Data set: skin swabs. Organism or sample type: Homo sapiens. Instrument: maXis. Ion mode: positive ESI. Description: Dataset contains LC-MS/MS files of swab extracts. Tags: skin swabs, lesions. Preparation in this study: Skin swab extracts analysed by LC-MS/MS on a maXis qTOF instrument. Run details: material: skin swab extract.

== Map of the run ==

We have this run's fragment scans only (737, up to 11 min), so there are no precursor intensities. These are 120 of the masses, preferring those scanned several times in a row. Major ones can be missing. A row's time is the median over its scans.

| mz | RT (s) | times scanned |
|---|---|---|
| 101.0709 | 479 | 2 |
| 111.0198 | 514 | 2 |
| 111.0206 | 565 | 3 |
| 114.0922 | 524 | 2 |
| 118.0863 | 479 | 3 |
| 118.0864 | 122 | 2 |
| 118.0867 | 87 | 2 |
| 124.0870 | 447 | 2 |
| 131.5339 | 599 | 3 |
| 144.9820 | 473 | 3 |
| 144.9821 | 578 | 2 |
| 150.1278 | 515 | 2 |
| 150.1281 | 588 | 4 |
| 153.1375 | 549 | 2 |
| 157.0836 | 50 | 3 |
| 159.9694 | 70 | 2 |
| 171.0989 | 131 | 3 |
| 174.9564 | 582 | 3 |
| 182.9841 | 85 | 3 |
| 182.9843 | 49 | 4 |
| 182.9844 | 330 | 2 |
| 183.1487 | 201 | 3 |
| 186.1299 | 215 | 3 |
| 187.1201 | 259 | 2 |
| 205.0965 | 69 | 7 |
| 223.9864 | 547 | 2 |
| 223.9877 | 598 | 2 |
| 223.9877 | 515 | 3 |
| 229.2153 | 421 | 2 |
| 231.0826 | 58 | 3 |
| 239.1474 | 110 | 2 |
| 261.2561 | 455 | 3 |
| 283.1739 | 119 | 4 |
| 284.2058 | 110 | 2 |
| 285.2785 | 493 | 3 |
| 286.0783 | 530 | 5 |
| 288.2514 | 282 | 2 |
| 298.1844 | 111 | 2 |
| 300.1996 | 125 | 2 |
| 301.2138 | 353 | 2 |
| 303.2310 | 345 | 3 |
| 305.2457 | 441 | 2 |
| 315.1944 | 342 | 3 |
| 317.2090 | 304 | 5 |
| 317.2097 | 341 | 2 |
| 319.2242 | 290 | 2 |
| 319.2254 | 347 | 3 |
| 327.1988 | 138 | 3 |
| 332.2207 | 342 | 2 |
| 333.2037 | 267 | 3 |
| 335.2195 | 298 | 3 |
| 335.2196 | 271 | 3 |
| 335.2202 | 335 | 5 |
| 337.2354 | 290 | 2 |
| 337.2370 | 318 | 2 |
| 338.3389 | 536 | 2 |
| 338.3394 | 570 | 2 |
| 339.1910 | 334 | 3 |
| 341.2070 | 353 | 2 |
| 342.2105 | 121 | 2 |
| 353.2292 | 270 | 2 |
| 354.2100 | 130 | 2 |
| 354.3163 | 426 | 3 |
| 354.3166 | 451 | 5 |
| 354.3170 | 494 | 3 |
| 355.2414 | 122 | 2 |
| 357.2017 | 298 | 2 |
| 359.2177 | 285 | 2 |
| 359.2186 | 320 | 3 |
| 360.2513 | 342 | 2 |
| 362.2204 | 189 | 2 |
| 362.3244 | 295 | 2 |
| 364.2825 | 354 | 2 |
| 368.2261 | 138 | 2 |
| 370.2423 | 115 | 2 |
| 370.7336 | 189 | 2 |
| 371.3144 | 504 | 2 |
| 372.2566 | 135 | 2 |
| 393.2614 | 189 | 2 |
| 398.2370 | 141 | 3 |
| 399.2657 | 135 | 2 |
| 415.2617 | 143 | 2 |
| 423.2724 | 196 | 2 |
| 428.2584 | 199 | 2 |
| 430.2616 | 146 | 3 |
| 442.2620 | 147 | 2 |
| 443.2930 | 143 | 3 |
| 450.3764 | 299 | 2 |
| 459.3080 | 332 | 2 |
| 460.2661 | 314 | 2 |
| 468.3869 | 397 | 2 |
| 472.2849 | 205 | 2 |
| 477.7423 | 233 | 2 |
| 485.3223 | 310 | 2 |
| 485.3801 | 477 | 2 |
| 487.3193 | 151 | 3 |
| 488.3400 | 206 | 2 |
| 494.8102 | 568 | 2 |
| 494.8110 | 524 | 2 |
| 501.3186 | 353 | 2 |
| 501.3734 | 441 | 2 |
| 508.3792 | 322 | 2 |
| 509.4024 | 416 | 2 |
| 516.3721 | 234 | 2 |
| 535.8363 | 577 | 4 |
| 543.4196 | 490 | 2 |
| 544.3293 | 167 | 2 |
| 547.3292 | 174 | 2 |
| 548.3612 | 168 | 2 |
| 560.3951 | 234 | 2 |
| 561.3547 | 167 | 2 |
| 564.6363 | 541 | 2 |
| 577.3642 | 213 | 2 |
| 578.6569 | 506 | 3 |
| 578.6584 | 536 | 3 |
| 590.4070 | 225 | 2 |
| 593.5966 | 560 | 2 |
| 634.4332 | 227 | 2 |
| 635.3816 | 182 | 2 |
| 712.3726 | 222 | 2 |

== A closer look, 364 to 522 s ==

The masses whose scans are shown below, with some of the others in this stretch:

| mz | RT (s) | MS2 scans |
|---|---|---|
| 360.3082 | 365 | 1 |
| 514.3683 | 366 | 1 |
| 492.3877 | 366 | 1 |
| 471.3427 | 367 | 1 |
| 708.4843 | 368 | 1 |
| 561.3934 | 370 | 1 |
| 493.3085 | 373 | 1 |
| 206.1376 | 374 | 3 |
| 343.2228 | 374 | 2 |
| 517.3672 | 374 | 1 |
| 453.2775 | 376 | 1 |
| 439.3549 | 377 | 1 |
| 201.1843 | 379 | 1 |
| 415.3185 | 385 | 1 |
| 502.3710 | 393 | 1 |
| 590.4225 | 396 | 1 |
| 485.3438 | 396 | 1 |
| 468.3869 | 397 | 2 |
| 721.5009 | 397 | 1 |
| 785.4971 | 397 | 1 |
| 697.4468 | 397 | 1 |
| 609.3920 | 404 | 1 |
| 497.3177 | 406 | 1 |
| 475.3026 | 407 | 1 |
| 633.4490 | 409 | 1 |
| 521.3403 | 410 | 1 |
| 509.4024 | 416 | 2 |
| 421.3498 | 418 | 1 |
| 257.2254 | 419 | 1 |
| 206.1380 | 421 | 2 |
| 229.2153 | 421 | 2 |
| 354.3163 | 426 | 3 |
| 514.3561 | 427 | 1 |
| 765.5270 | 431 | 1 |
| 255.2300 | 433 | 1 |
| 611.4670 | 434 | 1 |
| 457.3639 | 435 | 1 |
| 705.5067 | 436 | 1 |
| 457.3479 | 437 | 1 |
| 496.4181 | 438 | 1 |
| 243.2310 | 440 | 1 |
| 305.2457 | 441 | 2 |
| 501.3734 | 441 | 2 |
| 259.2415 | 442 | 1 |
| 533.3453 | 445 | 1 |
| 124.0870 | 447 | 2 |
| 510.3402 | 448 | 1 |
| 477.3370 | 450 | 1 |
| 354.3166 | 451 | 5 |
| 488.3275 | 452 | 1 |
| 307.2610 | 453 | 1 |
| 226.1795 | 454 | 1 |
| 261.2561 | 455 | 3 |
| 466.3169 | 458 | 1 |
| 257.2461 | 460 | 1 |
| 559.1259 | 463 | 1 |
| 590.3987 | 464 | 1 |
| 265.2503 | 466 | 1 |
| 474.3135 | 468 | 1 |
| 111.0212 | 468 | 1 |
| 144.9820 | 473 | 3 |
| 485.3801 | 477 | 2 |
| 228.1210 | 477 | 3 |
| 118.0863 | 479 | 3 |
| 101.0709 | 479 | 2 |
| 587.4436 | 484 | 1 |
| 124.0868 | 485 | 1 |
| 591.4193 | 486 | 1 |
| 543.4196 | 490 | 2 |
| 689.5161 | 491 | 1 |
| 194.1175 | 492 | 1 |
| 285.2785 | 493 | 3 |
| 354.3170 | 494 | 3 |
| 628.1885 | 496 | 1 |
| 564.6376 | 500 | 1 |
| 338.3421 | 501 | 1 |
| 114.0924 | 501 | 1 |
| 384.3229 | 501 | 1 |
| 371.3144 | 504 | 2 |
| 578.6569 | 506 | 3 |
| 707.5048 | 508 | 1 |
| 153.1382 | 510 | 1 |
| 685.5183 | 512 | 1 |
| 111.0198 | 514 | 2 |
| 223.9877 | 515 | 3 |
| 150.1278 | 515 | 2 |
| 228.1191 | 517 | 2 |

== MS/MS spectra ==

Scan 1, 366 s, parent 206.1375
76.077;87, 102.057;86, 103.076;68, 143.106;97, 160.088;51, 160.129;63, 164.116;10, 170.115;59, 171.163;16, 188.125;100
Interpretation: Losses from the precursor: 2 H2O to 170.115.

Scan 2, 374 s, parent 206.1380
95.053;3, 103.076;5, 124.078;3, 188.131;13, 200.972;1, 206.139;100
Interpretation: Best ion formula, uncertain: C9H20NO4+.

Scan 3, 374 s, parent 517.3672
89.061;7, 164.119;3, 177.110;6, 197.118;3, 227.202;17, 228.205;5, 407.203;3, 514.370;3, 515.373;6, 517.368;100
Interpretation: By mass alone: 89.061 C4H9O2+. Possible markers: 89.061 (polyethylene glycol unit).

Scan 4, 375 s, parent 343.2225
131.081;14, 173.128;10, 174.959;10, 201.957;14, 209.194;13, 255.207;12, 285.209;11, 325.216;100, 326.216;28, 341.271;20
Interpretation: Likely formula C20H32O3 ([M+Na]+, ion C20H32NaO3+). This scan alone may not settle the call.
Fragment ions: 325.216 C20H30NaO2+ loss of H2O

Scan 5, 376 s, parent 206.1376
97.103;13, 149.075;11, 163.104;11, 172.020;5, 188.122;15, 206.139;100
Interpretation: The ion is C9H20NO4+. This scan alone may not settle the call.

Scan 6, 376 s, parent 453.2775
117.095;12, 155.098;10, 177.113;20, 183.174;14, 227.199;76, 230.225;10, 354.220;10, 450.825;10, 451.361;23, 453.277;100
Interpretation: Unassigned.

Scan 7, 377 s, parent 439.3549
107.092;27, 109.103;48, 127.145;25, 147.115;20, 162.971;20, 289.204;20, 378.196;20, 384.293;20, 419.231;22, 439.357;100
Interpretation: Best ion formula, uncertain: C30H47O2+. This scan alone may not settle the call. Much of the strong signal is not assigned to this ion.

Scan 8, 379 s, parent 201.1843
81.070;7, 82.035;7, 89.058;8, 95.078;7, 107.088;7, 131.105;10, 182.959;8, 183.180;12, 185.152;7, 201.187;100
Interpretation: Best ion formula, uncertain: C12H25O2+.

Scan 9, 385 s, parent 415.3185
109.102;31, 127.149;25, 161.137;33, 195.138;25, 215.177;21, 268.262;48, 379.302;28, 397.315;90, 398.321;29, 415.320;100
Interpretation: The ion is C27H43O3+. This scan alone may not settle the call. Much of the strong signal is not assigned to this ion.

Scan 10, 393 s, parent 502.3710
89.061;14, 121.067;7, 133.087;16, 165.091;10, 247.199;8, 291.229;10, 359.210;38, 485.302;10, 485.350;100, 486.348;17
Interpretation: Likely formula C27H48O7 ([M+NH4]+, ion C27H52NO7+). This scan alone may not settle the call.
Ranked candidates for C27H48O7 [M+NH4]+: CCCCCCC(C)(C)c1ccc(OCCOCCOCCOCCOCCOCCO)cc1: 0.36; not listed: 0.64
Fragment ions: 165.091 C10H13O2+; 359.210 C18H31O7+ loss of C9H21N; 485.350 C27H49O7+ loss of NH3

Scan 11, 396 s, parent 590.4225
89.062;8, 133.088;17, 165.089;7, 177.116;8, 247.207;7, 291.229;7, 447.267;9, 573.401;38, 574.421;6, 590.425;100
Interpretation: Best ion formula, uncertain: C31H60NO9+.
Fragment ions: 247.207 C17H27O+; 291.229 C19H31O2+; 573.401 C31H57O9+ loss of NH3; 590.425 C31H60NO9+ (precursor)

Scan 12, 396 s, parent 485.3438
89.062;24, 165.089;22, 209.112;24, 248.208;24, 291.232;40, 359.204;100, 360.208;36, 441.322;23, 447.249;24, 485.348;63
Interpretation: Elutes with scan 10, and the two masses fit one molecule, C27H48O7, as [M+NH4]+ there and [M+H]+ here. So this ion is probably C27H49O7+.

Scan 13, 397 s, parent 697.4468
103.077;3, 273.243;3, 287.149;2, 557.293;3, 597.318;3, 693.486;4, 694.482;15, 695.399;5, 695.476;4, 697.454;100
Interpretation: Unassigned.

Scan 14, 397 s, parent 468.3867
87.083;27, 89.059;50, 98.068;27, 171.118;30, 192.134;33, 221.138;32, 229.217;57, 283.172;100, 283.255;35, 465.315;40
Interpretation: The ion is C24H54NO7+. This scan alone may not settle the call.

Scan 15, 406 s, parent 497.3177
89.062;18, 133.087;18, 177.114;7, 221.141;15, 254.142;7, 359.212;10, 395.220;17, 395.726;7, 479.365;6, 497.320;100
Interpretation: Unknown.

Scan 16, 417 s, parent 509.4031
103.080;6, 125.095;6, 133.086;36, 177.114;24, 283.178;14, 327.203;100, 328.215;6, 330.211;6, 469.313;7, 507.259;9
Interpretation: Best ion formula, uncertain: C34H53O3+. This scan alone may not settle the call. Much of the strong signal is not assigned to this ion.

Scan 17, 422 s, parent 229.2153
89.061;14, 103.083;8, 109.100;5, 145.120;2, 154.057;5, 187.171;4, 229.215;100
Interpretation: Likely formula C14H28O2 ([M+H]+, ion C14H29O2+).
Ranked candidates for C14H28O2 [M+H]+: Decyl butyrate, CCCCCCCCCCOC(=O)CCC: 0.43; 8-methylnonyl butanoate, CCCC(=O)OCCCCCCCC(C)C: 0.09; Myristic acid, CCCCCCCCCCCCCC(=O)O: 0.05; not listed: 0.43
Fragment ions: 109.100 C8H13+; 187.171 C11H23O2+ loss of C3H6; 229.215 C14H29O2+ (precursor)

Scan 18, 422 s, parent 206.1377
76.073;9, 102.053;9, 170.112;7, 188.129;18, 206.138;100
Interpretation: [M+H]+ of C9H19NO4, probably Dexpanthenol, CC(C)(CO)C(O)C(=O)NCCCO.
Ranked candidates for C9H19NO4 [M+H]+: Dexpanthenol, CC(C)(CO)C(O)C(=O)NCCCO: 0.83; not listed: 0.17
Fragment ions: 102.053 C4H8NO2+ loss of C5H12O2; 188.129 C9H18NO3+ loss of H2O; 206.138 C9H20NO4+ (precursor)

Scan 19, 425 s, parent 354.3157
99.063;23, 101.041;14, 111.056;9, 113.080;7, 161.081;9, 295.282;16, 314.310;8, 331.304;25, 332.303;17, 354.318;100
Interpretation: By mass alone: 111.056 C5H7N2O+.

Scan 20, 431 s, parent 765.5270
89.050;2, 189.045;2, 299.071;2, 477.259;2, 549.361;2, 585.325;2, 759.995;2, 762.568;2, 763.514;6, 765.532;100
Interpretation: Best ion formula, uncertain: C38H78NaO13+. Another ion of the same compound would help confirm this.

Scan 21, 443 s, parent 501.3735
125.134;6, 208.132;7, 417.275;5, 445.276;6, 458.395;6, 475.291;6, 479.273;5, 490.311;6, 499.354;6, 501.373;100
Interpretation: Best ion formula, uncertain: C26H54NaO7+. Another ion of the same compound would help confirm this.

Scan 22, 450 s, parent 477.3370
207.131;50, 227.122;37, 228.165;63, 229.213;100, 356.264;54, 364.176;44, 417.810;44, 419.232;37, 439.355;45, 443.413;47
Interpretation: Best ion formula, uncertain: C30H46NaO3+. Another ion of the same compound would help confirm this. Much of the strong signal is not assigned to this ion.

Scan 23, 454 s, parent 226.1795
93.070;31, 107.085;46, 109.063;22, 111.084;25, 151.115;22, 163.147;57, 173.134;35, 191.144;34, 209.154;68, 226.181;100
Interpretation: The ion is C13H24NO2+.
Fragment ions: 93.070 C7H9+ loss of C6H15NO2; 107.085 C8H11+ loss of C5H13NO2; 163.147 C12H19+ loss of CH5NO2; 173.134 C13H17+ loss of 2 H2O + NH3; 191.144 C13H19O+ loss of H2O + NH3; 209.154 C13H21O2+ loss of NH3; 226.181 C13H24NO2+ (precursor)

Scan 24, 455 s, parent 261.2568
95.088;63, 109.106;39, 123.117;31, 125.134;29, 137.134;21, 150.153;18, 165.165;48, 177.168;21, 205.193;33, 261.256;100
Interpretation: The ion is C19H33+. This scan alone may not settle the call.

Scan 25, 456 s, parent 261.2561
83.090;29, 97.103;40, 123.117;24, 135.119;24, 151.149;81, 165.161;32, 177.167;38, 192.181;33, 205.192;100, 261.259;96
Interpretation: The ion is C19H33+. This scan alone may not settle the call. Much of the strong signal is not assigned to this ion.

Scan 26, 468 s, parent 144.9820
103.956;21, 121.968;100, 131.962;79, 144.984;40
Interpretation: Reads as inorganic or metal-containing ion.

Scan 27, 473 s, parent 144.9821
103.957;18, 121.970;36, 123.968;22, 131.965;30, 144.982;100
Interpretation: Reads as inorganic or metal-containing ion.

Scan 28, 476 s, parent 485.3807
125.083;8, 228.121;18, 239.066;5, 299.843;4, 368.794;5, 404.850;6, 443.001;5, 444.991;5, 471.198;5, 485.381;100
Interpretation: Best ion formula, uncertain: C26H54NaO6+. Another ion of the same compound would help confirm this.

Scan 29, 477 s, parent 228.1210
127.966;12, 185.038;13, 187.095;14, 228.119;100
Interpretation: The ion is C9H19NNaO4+. Another ion of the same compound would help confirm this.

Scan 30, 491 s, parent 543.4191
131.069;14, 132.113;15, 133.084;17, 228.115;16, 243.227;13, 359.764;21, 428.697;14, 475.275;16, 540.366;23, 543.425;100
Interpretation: By mass alone: 132.113 C5H14N3O+.

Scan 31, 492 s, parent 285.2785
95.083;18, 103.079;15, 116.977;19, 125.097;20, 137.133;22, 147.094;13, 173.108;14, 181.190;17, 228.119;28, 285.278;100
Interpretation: Best ion formula, uncertain: C18H37O2+. This scan alone may not settle the call.

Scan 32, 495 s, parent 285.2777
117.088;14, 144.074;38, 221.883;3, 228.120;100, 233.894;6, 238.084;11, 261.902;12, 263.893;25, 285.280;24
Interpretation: The ion is C18H37O2+. This scan alone may not settle the call. Much of the strong signal is not assigned to this ion.

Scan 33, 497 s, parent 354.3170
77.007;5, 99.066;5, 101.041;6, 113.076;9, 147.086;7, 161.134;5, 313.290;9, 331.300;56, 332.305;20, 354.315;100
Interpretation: No confident match or formula.

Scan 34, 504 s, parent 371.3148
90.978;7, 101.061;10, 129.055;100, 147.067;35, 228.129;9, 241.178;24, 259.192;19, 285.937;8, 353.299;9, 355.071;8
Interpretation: The ion is C22H43O4+.
Fragment ions: 101.061 C5H9O2+; 129.055 C6H9O3+; 147.067 C6H11O4+; 241.178 C14H25O3+ loss of C8H18O; 259.192 C14H27O4+ loss of C8H16

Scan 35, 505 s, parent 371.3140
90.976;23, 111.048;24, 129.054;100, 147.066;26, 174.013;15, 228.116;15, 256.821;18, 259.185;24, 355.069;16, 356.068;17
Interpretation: Best ion formula, uncertain: C22H43O4+. Much of the strong signal is not assigned to this ion.

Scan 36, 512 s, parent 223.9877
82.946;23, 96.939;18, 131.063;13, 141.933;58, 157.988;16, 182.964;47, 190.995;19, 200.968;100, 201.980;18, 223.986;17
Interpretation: Reads as inorganic or metal-containing ion. This scan alone may not settle the call.

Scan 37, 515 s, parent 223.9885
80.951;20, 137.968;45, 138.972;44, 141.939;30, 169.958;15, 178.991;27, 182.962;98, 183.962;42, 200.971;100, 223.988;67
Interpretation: Reads as inorganic or metal-containing ion. This scan alone may not settle the call.

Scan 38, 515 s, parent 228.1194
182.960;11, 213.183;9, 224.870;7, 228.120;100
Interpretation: The ion is C9H19NNaO4+. Another ion of the same compound would help confirm this.

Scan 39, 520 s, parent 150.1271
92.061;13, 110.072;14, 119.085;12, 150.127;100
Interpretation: The ion is C10H16N+.
Fragment ions: 119.085 C9H11+ loss of CH5N; 150.127 C10H16N+ (precursor)

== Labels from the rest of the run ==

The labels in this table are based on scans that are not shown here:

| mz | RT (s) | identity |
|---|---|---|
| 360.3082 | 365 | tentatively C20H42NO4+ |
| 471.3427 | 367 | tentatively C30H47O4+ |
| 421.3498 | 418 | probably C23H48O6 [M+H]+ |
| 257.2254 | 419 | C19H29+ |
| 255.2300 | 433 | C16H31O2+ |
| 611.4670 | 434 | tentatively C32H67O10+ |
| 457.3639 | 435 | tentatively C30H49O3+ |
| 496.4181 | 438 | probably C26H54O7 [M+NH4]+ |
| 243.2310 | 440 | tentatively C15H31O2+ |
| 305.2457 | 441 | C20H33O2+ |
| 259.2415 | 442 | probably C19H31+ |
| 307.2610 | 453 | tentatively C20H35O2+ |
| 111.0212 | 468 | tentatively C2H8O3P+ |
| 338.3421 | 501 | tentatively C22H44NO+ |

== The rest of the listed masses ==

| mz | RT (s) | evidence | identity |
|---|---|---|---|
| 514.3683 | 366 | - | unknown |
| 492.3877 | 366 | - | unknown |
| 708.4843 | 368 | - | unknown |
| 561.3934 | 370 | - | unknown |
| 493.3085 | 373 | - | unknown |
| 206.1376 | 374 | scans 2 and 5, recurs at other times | tentatively C9H20NO4+ (perhaps background, or a peak's tail) |
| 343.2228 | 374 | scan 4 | probably C20H32O3 [M+Na]+ |
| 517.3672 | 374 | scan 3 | unknown |
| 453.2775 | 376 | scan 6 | unknown |
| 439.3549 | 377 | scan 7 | tentatively C30H47O2+ (the spectrum may be mixed) |
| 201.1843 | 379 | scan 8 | tentatively C12H25O2+ |
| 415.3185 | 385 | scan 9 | probably C27H43O3+ (the spectrum may be mixed) |
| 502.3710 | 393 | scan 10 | probably C27H48O7 [M+NH4]+ |
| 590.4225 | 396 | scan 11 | tentatively C31H60NO9+ |
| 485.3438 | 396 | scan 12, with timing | probably [M+H]+ of the molecule that gives 502.3710 (C27H48O7) |
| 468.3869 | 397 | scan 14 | probably C24H54NO7+ |
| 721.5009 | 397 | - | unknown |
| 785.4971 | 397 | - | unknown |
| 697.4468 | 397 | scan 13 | unknown |
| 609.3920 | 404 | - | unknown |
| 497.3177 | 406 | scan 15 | unknown |
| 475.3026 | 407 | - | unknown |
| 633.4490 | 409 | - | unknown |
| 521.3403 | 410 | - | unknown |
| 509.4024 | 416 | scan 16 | tentatively C34H53O3+ (the spectrum may be mixed) |
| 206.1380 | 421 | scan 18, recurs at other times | likely Dexpanthenol, C9H19NO4 [M+H]+ (perhaps background, or a peak's tail) |
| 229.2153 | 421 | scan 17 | probably C14H28O2 [M+H]+ |
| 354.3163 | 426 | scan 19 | unknown |
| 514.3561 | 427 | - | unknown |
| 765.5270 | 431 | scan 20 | tentatively C38H78NaO13+ |
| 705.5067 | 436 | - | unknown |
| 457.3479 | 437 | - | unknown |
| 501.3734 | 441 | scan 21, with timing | probably [M+Na]+ of the molecule that gives 496.4181 (C26H54O7) |
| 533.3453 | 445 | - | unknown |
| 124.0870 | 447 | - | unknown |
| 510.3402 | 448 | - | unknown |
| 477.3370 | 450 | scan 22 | tentatively C30H46NaO3+ (the spectrum may be mixed) |
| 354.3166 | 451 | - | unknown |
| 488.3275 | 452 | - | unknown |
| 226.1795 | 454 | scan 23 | C13H24NO2+ |
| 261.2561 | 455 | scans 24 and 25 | probably C19H33+ |
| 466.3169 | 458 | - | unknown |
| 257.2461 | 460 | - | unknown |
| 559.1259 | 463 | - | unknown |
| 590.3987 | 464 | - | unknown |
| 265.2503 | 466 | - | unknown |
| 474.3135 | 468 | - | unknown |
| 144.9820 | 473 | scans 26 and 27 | probably an inorganic or metal-containing ion |
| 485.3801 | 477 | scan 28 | tentatively C26H54NaO6+ |
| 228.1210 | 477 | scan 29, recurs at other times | probably C9H19NNaO4+ (perhaps background, or a peak's tail) |
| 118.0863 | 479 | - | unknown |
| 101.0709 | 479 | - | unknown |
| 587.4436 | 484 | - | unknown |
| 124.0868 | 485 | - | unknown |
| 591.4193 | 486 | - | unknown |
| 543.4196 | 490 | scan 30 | unknown |
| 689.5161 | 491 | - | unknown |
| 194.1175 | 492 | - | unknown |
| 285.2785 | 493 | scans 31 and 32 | tentatively C18H37O2+ |
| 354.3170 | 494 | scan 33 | unknown |
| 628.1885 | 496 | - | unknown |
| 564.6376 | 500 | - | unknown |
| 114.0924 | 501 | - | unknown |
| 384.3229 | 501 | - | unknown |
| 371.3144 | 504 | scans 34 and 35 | C22H43O4+ |
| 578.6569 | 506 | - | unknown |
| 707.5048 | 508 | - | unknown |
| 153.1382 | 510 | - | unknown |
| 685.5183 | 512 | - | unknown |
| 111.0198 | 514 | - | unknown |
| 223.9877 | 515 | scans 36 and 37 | probably an inorganic or metal-containing ion |
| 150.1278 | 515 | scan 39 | C10H16N+ |
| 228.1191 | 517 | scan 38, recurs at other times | probably C9H19NNaO4+ (perhaps background, or a peak's tail) |

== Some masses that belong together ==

- At 393 s, 2 masses probably come from one molecule, C27H48O7: 502.3710 [M+NH4]+ and 485.3438 [M+H]+.
- At 438 s, 2 masses probably come from one molecule, C26H54O7: 496.4181 [M+NH4]+ and 501.3734 [M+Na]+.